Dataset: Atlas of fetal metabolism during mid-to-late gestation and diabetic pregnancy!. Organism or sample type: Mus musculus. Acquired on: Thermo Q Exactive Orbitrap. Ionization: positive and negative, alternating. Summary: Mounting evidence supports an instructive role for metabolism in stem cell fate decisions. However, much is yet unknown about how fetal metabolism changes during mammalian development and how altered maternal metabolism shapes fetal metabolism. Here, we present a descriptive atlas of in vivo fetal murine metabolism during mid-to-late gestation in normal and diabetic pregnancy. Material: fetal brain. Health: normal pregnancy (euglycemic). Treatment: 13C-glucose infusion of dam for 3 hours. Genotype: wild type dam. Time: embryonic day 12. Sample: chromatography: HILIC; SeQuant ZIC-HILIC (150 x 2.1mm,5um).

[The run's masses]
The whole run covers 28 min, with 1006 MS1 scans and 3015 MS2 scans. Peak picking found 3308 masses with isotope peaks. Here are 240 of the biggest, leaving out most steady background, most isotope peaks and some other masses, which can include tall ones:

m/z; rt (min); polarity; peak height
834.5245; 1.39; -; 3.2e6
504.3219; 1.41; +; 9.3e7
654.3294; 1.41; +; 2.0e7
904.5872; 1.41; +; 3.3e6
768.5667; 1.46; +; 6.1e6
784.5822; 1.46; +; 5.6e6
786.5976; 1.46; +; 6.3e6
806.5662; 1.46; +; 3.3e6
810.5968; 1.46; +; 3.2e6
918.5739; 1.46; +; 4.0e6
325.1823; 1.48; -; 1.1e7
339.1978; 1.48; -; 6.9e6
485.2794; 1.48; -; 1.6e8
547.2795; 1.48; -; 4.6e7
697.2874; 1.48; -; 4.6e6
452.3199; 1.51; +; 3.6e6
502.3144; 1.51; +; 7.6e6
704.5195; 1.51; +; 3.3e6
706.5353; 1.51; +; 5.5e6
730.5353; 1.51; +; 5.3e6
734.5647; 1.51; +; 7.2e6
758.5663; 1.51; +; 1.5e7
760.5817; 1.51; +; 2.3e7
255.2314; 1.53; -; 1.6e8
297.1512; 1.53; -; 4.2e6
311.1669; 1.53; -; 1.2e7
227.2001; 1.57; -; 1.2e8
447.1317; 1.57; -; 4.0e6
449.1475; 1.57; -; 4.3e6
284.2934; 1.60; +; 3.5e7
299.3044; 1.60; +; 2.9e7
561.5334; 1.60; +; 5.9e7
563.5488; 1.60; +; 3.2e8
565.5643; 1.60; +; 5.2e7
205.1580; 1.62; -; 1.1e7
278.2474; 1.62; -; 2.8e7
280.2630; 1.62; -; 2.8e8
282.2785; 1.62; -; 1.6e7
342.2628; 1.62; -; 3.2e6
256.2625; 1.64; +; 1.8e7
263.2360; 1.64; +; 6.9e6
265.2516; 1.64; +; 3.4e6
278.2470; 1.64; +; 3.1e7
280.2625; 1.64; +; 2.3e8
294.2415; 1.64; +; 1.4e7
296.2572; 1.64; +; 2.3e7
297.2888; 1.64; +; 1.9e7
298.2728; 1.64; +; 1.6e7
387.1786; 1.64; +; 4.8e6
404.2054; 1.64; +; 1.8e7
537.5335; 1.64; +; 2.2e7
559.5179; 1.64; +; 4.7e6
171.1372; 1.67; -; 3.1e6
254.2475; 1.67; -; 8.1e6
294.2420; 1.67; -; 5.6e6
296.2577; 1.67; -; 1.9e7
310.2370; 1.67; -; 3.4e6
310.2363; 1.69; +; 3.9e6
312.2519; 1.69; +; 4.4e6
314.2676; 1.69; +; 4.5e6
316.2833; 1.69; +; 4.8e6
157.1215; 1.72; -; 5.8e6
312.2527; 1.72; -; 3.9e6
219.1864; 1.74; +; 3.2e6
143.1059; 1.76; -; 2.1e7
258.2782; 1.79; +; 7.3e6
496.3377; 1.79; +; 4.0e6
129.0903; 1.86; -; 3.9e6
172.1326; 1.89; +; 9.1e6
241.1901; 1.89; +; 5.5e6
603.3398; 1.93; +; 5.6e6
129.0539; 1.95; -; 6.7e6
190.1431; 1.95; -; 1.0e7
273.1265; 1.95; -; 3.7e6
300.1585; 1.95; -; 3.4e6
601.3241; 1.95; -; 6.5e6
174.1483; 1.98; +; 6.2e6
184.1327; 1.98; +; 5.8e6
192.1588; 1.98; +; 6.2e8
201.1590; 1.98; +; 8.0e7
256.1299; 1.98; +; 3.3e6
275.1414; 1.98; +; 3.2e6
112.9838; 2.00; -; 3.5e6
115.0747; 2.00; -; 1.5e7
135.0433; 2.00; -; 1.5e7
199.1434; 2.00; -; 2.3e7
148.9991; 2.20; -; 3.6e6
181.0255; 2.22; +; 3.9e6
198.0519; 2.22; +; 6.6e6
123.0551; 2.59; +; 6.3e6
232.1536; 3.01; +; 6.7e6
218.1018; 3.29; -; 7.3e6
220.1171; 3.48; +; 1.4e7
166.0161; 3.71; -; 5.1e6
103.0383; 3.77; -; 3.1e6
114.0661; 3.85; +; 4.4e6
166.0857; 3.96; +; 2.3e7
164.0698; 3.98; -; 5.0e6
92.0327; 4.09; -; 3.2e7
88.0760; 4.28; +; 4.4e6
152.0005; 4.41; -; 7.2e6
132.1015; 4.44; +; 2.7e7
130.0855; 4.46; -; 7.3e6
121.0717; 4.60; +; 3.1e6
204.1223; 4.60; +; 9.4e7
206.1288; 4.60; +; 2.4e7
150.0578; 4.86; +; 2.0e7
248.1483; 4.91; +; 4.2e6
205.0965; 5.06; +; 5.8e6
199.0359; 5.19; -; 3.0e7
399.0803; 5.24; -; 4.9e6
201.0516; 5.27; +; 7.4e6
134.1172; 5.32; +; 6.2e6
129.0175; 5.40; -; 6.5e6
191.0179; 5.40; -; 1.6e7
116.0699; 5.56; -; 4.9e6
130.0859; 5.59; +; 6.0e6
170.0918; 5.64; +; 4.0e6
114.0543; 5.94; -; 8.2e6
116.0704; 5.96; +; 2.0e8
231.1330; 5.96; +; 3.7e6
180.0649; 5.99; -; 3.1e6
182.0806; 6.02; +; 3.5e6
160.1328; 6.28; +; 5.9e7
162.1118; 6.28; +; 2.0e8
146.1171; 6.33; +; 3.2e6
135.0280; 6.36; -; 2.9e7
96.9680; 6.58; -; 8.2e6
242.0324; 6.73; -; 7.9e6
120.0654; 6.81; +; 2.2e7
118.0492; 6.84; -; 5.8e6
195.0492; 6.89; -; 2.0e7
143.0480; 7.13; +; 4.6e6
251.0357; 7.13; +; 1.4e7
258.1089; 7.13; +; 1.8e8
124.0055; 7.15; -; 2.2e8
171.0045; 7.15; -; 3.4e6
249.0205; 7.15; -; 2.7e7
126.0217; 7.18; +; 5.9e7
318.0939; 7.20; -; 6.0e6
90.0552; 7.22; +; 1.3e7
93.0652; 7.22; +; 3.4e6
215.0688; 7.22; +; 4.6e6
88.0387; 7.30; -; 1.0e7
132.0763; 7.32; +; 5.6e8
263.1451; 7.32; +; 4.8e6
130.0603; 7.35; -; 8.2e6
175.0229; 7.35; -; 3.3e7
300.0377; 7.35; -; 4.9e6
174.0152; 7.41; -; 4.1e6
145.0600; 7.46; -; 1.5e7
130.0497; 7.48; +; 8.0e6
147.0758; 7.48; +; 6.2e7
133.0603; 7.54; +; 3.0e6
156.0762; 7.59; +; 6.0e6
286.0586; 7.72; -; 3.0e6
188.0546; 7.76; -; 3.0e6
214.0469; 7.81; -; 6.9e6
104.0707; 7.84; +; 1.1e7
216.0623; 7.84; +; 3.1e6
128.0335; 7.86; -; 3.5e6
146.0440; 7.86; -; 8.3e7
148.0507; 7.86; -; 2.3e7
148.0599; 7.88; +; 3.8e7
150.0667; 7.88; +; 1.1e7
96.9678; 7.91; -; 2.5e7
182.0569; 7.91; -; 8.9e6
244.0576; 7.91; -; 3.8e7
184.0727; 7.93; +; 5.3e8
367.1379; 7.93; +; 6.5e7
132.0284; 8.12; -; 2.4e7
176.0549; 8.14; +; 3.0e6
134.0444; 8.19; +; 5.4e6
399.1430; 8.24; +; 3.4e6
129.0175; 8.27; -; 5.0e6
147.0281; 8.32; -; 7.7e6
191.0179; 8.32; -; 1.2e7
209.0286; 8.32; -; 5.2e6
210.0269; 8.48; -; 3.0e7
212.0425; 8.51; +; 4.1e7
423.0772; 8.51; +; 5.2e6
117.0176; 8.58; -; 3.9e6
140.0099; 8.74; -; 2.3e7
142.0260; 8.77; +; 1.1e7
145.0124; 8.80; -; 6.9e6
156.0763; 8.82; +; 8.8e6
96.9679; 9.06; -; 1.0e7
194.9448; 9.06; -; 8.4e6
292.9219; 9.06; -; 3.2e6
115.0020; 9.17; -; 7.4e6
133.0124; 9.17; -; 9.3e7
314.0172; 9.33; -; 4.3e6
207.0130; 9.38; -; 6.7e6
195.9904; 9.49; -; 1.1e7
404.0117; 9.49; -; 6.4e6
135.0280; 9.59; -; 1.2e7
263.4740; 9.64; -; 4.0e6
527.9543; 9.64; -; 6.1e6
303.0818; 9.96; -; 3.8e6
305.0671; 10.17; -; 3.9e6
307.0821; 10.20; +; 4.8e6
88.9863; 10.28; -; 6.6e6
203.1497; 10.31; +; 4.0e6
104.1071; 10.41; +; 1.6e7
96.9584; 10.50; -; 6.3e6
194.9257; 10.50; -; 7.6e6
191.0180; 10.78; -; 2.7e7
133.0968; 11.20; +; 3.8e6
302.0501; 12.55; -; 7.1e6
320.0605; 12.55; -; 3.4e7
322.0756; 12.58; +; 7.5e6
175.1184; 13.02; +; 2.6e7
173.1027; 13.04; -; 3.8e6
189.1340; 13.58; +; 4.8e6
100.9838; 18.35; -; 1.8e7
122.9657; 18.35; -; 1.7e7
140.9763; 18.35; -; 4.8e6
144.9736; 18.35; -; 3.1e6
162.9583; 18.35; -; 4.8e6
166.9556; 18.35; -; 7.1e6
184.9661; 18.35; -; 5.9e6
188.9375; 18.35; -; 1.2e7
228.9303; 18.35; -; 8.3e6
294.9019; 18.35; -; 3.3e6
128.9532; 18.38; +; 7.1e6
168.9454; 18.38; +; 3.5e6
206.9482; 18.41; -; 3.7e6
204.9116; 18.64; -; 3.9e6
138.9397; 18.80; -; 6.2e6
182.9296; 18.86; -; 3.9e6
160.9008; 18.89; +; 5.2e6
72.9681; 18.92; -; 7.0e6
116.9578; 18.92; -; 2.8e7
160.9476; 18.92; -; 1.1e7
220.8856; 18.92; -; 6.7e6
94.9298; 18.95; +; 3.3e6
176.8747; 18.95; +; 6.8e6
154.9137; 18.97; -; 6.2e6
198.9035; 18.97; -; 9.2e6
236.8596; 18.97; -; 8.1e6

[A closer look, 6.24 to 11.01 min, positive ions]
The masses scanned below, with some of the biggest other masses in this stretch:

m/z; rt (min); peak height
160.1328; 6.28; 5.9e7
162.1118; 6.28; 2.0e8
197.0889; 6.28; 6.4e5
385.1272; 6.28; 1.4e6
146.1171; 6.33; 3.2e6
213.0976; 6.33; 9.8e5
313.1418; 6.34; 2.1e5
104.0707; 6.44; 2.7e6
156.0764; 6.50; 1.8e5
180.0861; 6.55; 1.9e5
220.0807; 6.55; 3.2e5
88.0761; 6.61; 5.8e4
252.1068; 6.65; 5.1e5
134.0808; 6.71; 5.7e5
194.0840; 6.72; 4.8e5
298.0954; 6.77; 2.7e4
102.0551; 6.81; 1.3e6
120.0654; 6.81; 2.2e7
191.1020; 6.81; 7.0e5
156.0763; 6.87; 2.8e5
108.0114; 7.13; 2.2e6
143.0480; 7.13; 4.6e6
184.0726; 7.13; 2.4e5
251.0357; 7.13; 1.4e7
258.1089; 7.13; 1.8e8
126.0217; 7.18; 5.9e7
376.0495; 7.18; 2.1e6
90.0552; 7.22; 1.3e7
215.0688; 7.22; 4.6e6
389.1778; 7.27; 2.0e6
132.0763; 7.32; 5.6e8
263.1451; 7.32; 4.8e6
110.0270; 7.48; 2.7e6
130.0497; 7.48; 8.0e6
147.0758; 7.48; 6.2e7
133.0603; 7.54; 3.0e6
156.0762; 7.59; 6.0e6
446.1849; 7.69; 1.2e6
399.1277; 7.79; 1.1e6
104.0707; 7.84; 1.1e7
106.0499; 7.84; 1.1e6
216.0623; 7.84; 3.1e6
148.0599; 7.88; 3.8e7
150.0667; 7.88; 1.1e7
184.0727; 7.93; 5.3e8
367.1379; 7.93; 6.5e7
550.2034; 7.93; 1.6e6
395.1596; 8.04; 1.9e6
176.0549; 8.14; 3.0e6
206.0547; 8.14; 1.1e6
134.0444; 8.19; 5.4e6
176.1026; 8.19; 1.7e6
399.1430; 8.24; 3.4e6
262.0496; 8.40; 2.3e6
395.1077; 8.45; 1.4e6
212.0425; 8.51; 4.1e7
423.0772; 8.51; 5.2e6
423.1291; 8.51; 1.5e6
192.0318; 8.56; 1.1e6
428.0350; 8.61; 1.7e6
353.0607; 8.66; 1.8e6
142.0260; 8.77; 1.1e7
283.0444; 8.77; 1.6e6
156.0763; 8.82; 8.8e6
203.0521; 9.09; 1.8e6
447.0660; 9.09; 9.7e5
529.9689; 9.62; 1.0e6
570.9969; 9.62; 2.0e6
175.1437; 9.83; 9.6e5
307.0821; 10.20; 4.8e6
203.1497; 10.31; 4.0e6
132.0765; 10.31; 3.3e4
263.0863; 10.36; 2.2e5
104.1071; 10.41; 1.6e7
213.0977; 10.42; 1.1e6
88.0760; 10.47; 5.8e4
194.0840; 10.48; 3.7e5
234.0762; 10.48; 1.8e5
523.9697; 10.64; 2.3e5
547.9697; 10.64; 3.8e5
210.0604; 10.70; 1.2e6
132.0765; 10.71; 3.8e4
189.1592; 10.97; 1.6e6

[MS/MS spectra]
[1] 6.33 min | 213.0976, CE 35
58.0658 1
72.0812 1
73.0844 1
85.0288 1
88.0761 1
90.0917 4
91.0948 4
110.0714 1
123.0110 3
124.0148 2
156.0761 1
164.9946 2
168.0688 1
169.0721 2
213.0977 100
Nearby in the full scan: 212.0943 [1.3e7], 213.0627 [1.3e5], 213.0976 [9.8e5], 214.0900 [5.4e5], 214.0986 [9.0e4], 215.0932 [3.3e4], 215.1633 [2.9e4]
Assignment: Ion formula C7H18NO4S+; adduct and structure open. What was isolated is the M+1 isotope of that ion.

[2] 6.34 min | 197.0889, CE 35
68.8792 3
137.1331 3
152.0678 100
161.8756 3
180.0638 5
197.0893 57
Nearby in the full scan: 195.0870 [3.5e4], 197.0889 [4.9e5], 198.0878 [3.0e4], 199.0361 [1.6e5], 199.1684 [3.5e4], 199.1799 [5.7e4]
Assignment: Fragments: 180.0638 C7H11NNaO3+, 152.0678 C6H11NNaO2+. Best ion formula, uncertain: C7H14N2NaO3+. Class: Carboxylic acids and derivatives.
Chance of each structure for C7H14N2O3 [M+Na]+: N-epsilon-Formyl-L-lysine, NC(CCCCNC=O)C(=O)O (23%); N-Alpha-Acetyl-Ornithine, CC(=O)NC(CCCN)C(=O)O (7%); not listed (70%)

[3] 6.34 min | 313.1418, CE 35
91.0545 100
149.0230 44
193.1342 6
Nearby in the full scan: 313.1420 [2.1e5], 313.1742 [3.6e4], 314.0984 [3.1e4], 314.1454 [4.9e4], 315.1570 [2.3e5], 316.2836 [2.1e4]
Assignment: Likely Benzyl butyl phthalate, CCCCOC(=O)c1ccccc1C(=O)OCc1ccccc1 or a close isomer (C19H20O4, [M+H]+).

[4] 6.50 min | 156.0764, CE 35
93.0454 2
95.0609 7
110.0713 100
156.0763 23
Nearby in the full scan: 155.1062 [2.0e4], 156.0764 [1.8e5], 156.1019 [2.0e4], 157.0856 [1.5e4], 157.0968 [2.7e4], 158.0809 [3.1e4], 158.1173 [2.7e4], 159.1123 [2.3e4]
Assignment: Assigned product ions: 110.0713 C5H8N3+, 95.0609 C5H7N2+. Likely histidine, NC(Cc1c[nH]cn1)C(=O)O (C6H9N3O2, [M+H]+).
Chance of each structure for C6H9N3O2 [M+H]+: histidine, NC(Cc1c[nH]cn1)C(=O)O (89%); not listed (11%)

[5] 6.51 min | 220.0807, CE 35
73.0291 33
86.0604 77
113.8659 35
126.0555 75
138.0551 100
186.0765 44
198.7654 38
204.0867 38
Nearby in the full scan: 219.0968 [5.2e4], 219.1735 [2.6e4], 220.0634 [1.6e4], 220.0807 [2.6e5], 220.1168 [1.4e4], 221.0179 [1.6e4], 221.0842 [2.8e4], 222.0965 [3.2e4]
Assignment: Ion formula C8H14NO6+; adduct and structure open. A better scan would help confirm this.
Chance of each structure: 4-hydroxy-5-[(2-hydroxyacetyl)amino]oxane-2-carboxylic acid, O=C(CO)NC1COC(C(=O)O)CC1O as [M+H]+ (27%); 2-hydroxy-5-[(2-hydroxyacetyl)amino]oxane-2-carboxylic acid, O=C(CO)NC1CCC(O)(C(=O)O)OC1 as [M+H]+ (7%); O=C(CO)NC1C(O)OC(CO)C(O)C1O as [M+H-H2O]+ (6%); not listed (60%)

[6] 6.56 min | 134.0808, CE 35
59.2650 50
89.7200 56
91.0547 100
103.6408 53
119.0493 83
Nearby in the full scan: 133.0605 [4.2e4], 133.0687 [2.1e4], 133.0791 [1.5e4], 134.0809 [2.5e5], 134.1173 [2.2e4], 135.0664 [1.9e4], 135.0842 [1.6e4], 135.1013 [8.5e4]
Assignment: Best ion formula, uncertain: C5H12NO3+. A better scan would help confirm this. Some main peaks are unassigned, so the spectrum may be mixed.

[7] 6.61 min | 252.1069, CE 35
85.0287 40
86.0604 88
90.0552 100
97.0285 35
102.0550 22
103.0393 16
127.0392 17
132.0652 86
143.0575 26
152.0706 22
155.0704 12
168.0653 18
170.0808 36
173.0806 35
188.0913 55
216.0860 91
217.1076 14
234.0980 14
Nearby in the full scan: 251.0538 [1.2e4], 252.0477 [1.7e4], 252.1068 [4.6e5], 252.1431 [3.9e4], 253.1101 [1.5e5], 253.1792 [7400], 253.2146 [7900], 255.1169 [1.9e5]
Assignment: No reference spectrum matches. No formula scored well. Mass differences fit H2O to 234.0980, 2 H2O to 216.0860, CH2O2 + H2O to 188.0913, C6H10O5 to 90.0552. Small ions: 132.0652 C5H10NO3+, 102.0550 C4H8NO2+, 90.0552 C3H8NO2+, 86.0604 C4H8NO+, 85.0287 C4H5O2+.

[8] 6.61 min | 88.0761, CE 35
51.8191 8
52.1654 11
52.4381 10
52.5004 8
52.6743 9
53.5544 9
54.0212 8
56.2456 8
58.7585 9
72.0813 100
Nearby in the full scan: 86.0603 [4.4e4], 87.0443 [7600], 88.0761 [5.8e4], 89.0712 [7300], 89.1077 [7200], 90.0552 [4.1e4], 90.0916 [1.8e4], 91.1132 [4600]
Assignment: Ion formula C4H10NO+; adduct and structure open. A better scan would help confirm this.

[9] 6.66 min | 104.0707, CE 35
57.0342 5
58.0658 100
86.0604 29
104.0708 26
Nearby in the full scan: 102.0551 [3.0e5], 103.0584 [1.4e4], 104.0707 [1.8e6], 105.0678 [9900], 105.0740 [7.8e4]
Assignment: Fragments: 86.0604 C4H8NO+, 58.0658 C3H8N+, 57.0342 C3H5O+. Likely 3-aminoisobutanoic acid, CC(CN)C(=O)O (C4H9NO2, [M+H]+).
Chance of each structure for C4H9NO2 [M+H]+: 3-aminoisobutanoic acid, CC(CN)C(=O)O (70%); not listed (30%)

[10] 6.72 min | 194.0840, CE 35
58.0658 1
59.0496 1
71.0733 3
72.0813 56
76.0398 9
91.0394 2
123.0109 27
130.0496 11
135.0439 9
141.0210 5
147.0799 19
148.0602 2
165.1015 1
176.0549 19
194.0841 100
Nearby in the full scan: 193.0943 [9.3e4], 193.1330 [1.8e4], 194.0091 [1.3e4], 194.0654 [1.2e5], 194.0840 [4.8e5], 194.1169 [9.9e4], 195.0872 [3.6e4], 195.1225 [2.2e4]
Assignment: Best ion formula, uncertain: C7H16NO3S+.

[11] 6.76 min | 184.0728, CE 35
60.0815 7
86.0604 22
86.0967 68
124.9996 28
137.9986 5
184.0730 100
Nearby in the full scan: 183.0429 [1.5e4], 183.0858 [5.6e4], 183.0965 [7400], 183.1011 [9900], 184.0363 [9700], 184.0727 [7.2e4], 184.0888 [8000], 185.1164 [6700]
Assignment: Assigned product ions: 124.9996 C2H6O4P+, 86.0967 C5H12N+. Ion formula C5H15NO4P+; adduct and structure open.

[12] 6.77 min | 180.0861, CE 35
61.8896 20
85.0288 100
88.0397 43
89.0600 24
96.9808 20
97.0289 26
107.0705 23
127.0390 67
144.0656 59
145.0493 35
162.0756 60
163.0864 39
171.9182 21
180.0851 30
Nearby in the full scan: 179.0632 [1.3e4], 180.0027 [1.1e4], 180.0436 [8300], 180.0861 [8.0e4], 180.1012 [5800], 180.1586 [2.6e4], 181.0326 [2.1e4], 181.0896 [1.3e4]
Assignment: Peaks explained: 162.0756 C6H12NO4+, 127.0390 C6H7O3+, 85.0288 C4H5O2+. Ion C6H14NO5+, likely [M+H]+ of C6H13NO5; structure open.
Chance of each structure for C6H13NO5 [M+H]+: 2-amino-6-(hydroxymethyl)oxane-3,4,5-triol, NC1OC(CO)C(O)C(O)C1O (28%); 3-amino-3-deoxy-glucopyranose, NC1C(O)C(O)OC(CO)C1O (7%); 2-amino-5-[(1R)-1,2-dihydroxyethyl]oxolane-3,4-diol, NC1OC(C(O)CO)C(O)C1O (7%); 2-amino-2,5-bis(hydroxymethyl)oxolane-3,4-diol, NC1(CO)OC(CO)C(O)C1O (4%); Glucosamine, NC1C(O)OC(CO)C(O)C1O (4%); not listed (50%)

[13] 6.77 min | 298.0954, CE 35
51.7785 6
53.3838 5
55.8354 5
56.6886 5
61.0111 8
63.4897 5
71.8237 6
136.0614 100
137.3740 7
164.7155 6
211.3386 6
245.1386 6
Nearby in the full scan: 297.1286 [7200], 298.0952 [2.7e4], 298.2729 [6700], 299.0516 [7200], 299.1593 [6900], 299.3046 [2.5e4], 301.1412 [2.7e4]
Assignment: Fragments: 136.0614 C5H6N5+, 61.0111 C2H5S+. Ion formula C11H16N5O3S+; adduct and structure open.

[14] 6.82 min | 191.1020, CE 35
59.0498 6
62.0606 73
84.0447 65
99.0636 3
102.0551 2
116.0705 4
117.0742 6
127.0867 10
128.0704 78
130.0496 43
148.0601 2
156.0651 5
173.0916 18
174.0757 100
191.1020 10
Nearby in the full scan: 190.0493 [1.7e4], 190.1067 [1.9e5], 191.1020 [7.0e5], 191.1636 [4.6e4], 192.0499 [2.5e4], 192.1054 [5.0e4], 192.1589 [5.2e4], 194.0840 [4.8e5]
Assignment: [M+H]+ of C7H14N2O4; best candidate, uncertain: n5-(2-hydroxyethyl)-l-glutamine, NC(CCC(=O)NCCO)C(=O)O. Class: Carboxylic acids and derivatives.
Chance of each structure for C7H14N2O4 [M+H]+: n5-(2-hydroxyethyl)-l-glutamine, NC(CCC(=O)NCCO)C(=O)O (64%); 2-amino-5-(2-aminoethoxy)-5-oxopentanoic acid, NCCOC(=O)CCC(N)C(=O)O (12%); not listed (24%)

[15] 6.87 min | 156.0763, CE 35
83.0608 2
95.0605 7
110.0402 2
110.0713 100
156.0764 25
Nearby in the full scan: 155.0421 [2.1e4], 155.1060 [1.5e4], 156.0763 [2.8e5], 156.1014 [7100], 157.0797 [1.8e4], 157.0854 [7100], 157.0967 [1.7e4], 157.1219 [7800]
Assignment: C6H9N3O2, seen as [M+H]+; assigned to histidine, NC(Cc1c[nH]cn1)C(=O)O.
Chance of each structure for C6H9N3O2 [M+H]+: histidine, NC(Cc1c[nH]cn1)C(=O)O (90%); not listed (10%)

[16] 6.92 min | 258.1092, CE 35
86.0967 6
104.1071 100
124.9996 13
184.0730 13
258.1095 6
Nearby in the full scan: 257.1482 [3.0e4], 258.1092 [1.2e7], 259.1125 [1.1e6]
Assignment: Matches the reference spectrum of Glycero-3-phosphocholine. Formula C8H20NO6P, ion [M+H]+, structure C[N+](C)(C)CCOP(=O)([O-])OCC(O)CO.

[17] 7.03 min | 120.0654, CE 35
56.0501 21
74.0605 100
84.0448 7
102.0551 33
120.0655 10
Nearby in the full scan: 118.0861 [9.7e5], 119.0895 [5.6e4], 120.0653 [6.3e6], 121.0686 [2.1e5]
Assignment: Assigned ions: 102.0551 C4H8NO2+, 84.0448 C4H6NO+, 74.0605 C3H8NO+, 56.0501 C3H6N+. Ion formula C4H10NO3+; adduct and structure open.

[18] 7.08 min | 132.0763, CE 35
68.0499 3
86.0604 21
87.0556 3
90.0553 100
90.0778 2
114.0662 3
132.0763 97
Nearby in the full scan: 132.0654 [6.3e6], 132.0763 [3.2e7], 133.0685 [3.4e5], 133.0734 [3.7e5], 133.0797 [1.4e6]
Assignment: Fragments: 90.0553 C3H8NO2+, 87.0556 C3H7N2O+. Neutral formula C4H9N3O2 ([M+H]+); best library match Creatine, SMILES CN(CC(=O)O)C(=N)N.

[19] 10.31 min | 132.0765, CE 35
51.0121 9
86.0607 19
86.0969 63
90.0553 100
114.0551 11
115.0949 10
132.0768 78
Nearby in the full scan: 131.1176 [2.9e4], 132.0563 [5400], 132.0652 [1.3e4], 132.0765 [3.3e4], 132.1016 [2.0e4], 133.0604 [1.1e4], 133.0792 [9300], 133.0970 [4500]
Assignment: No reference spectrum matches. No formula scored well. Small ions: 90.0553 C3H8NO2+, 86.0607 C4H8NO+. The spectrum may be mixed.

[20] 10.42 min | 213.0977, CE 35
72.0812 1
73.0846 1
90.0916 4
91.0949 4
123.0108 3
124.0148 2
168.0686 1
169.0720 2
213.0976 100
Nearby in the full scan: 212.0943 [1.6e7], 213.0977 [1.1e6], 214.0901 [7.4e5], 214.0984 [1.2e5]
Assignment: Ion formula C7H18NO4S+; adduct and structure open. What was isolated is the M+1 isotope of that ion.

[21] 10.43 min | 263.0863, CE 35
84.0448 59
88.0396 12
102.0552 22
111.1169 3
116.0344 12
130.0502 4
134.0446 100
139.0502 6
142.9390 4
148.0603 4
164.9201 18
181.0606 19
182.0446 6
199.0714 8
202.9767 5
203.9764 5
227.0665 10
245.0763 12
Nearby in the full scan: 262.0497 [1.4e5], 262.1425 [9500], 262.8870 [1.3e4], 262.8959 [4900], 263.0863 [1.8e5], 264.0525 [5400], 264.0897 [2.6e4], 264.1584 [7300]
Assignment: Assigned ions: 181.0606 C8H9N2O3+, 134.0446 C4H8NO4+, 102.0552 C4H8NO2+, 84.0448 C4H6NO+. Likely NC(CCC(=O)O)C(=O)NC(CC(=O)O)C(=O)O or a close isomer (C9H14N2O7, [M+H]+).

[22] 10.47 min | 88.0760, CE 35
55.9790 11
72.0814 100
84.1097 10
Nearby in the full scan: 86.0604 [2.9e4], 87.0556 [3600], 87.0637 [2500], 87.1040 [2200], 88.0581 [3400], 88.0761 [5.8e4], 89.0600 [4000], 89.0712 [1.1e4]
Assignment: Ion formula C4H10NO+; adduct and structure open. A better scan would help confirm this.

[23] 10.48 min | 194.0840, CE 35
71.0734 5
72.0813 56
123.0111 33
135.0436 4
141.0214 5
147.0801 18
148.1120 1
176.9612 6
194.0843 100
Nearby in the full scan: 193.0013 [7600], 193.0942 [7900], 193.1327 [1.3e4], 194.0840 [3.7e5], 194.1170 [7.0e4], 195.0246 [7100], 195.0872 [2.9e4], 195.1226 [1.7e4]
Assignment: Best ion formula, uncertain: C7H16NO3S+.

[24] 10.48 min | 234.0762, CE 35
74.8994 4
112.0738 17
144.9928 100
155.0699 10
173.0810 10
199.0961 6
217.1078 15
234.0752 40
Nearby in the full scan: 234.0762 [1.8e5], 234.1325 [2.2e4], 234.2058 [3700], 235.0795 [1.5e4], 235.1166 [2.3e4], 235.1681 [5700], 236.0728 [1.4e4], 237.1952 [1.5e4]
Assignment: [M+Na]+ of C7H17NO4S; best candidate, uncertain: C[N+](C)(CCO)CCCS(=O)(=O)[O-].
Chance of each structure for C7H17NO4S [M+Na]+: C[N+](C)(CCO)CCCS(=O)(=O)[O-] (59%); not listed (41%)

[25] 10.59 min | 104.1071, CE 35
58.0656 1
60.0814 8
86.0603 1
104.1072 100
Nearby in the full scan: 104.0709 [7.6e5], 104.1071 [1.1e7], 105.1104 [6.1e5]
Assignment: Assigned ions: 60.0814 C3H10N+, 58.0656 C3H8N+. Likely Choline, C[N+](C)(C)CCO (C5H14NO, [M]+).
Chance of each structure for C5H14NO [M]+: Choline, C[N+](C)(C)CCO (89%); not listed (11%)

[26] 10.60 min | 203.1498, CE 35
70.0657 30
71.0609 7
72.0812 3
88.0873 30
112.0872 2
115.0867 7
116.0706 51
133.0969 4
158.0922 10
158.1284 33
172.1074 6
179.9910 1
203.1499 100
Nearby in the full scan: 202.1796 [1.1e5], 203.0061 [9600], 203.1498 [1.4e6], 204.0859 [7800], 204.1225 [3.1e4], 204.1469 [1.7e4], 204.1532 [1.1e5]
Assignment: [M+H]+ of C8H18N4O2; best candidate, uncertain: Symmetric dimethylarginine, CN=C(NC)NCCCC(N)C(=O)O.
Chance of each structure for C8H18N4O2 [M+H]+: Symmetric dimethylarginine, CN=C(NC)NCCCC(N)C(=O)O (53%); N,N-dimethylarginine, [H]N=C(NCCCC(N)C(=O)O)N(C)C (12%); not listed (35%)

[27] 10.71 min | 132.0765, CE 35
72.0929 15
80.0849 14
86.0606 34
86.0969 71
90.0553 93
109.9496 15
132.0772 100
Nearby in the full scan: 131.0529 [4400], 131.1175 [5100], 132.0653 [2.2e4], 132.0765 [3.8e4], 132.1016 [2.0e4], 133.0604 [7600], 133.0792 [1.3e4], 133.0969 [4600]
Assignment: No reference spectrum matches. No formula scored well. Small ions: 90.0553 C3H8NO2+, 86.0606 C4H8NO+. The spectrum may be mixed.

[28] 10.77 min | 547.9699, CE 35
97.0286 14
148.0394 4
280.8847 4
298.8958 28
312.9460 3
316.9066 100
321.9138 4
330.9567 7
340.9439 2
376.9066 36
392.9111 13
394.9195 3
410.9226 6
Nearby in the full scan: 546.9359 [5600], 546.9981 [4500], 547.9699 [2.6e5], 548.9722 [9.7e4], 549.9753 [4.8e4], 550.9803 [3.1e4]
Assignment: Likely inorganic or metal-containing ion.

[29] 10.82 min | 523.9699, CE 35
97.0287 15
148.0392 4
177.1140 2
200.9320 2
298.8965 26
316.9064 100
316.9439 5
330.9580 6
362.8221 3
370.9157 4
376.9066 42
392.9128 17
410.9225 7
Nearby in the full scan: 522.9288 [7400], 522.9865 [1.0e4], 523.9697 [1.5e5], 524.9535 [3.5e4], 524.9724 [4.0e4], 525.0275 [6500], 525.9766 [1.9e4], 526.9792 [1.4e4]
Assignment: Likely inorganic or metal-containing ion.

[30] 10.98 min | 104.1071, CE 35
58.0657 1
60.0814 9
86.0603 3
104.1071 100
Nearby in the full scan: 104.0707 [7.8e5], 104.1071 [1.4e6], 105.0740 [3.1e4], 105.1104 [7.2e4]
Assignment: Fragment formulas: 60.0814 C3H10N+, 58.0657 C3H8N+. Likely Choline, C[N+](C)(C)CCO (C5H14NO, [M]+).
Chance of each structure for C5H14NO [M]+: Choline, C[N+](C)(C)CCO (89%); not listed (11%)

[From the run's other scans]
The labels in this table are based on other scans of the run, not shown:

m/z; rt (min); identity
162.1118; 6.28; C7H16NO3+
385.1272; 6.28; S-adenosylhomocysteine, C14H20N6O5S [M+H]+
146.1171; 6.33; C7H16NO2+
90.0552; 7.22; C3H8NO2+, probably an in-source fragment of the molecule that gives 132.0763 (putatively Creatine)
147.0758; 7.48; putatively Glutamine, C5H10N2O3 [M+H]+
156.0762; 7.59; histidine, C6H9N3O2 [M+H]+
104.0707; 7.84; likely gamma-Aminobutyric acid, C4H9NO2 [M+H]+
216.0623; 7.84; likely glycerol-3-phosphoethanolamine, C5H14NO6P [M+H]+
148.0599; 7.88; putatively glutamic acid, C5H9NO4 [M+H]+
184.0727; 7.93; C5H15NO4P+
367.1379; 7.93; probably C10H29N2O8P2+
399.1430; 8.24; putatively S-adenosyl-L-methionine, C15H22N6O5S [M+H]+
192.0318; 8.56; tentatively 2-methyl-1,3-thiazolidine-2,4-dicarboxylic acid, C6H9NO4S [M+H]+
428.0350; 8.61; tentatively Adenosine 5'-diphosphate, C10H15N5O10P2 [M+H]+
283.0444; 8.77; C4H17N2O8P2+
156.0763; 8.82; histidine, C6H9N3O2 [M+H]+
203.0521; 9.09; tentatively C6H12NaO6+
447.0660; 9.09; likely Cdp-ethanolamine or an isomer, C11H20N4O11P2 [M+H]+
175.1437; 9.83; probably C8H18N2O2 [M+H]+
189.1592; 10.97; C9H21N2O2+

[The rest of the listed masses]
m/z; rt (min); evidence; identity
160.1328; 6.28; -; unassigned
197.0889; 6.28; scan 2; tentatively C7H14N2NaO3+
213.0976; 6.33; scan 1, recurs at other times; perhaps an isotope peak of C7H18NO4S+ (perhaps background, or a peak's tail)
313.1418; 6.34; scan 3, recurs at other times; likely Benzyl butyl phthalate or an isomer, C19H20O4 [M+H]+, usually a lab contaminant (perhaps background, or a peak's tail)
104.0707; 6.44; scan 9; likely 3-aminoisobutanoic acid, C4H9NO2 [M+H]+
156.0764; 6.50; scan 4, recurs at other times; likely histidine, C6H9N3O2 [M+H]+ (perhaps background, or a peak's tail)
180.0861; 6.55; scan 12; probably C6H13NO5 [M+H]+
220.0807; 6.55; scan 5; probably C8H14NO6+
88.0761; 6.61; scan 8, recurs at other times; probably C4H10NO+ (perhaps background, or a peak's tail)
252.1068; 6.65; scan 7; unassigned
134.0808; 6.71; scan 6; tentatively C5H12NO3+ (the spectrum may be mixed)
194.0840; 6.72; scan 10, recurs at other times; tentatively C7H16NO3S+ (perhaps background, or a peak's tail)
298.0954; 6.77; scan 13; C11H16N5O3S+
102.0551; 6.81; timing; probably an in-source fragment of the molecule that gives 120.0654 (C4H10NO3+)
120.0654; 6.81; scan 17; C4H10NO3+
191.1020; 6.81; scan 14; tentatively n5-(2-hydroxyethyl)-l-glutamine, C7H14N2O4 [M+H]+
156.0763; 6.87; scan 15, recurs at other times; histidine, C6H9N3O2 [M+H]+ (perhaps background, or a peak's tail)
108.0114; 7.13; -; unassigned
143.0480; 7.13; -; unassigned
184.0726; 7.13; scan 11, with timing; C5H15NO4P+, probably an in-source fragment of the molecule that gives 258.1089 (putatively Glycero-3-phosphocholine)
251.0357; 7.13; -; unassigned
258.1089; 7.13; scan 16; putatively Glycero-3-phosphocholine, C8H20NO6P [M+H]+
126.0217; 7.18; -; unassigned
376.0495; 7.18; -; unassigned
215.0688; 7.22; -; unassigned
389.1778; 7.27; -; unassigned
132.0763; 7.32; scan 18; putatively Creatine, C4H9N3O2 [M+H]+
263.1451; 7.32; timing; probably [2M+H]+ of the molecule that gives 132.0763 (putatively Creatine)
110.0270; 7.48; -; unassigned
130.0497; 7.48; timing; probably [M+H-NH3]+ of the molecule that gives 147.0758 (putatively Glutamine)
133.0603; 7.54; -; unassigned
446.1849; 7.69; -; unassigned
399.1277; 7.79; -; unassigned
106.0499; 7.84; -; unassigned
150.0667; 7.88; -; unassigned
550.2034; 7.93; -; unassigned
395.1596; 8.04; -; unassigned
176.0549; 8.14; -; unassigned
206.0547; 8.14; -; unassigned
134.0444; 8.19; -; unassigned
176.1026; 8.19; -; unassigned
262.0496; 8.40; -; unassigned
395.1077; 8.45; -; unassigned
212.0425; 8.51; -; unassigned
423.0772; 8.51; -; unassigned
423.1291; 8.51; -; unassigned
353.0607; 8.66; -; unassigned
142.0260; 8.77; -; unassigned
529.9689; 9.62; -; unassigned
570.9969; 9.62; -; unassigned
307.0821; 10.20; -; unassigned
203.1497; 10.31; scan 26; tentatively Symmetric dimethylarginine, C8H18N4O2 [M+H]+
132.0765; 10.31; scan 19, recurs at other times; unassigned (perhaps background, or a peak's tail)
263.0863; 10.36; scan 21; likely NC(CCC(=O)O)C(=O)NC(CC(=O)O)C(=O)O or an isomer, C9H14N2O7 [M+H]+
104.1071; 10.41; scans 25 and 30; likely Choline, C5H14NO [M]+
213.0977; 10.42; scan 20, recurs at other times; perhaps an isotope peak of C7H18NO4S+ (perhaps background, or a peak's tail)
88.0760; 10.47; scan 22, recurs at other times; probably C4H10NO+ (perhaps background, or a peak's tail)
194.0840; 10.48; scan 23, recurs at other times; tentatively C7H16NO3S+ (perhaps background, or a peak's tail)
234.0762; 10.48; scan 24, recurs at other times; tentatively C[N+](C)(CCO)CCCS(=O)(=O)[O-], C7H17NO4S [M+Na]+, usually a lab contaminant (perhaps background, or a peak's tail)
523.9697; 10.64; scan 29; probably an inorganic or metal-containing ion
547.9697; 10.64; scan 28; probably an inorganic or metal-containing ion
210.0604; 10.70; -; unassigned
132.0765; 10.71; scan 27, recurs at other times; unassigned (perhaps background, or a peak's tail)

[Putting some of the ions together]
- At 7.13 min, 2 masses probably come from one molecule, putatively Glycero-3-phosphocholine (C8H20NO6P): 258.1089 [M+H]+ and 184.0726 fragment.
- At 7.32 min, 3 masses probably come from one molecule, putatively Creatine (C4H9N3O2): 132.0763 [M+H]+, 263.1451 [2M+H]+ and 90.0552 fragment.
- At 7.48 min, 2 masses probably come from one molecule, putatively Glutamine (C5H10N2O3): 147.0758 [M+H]+ and 130.0497 [M+H-NH3]+.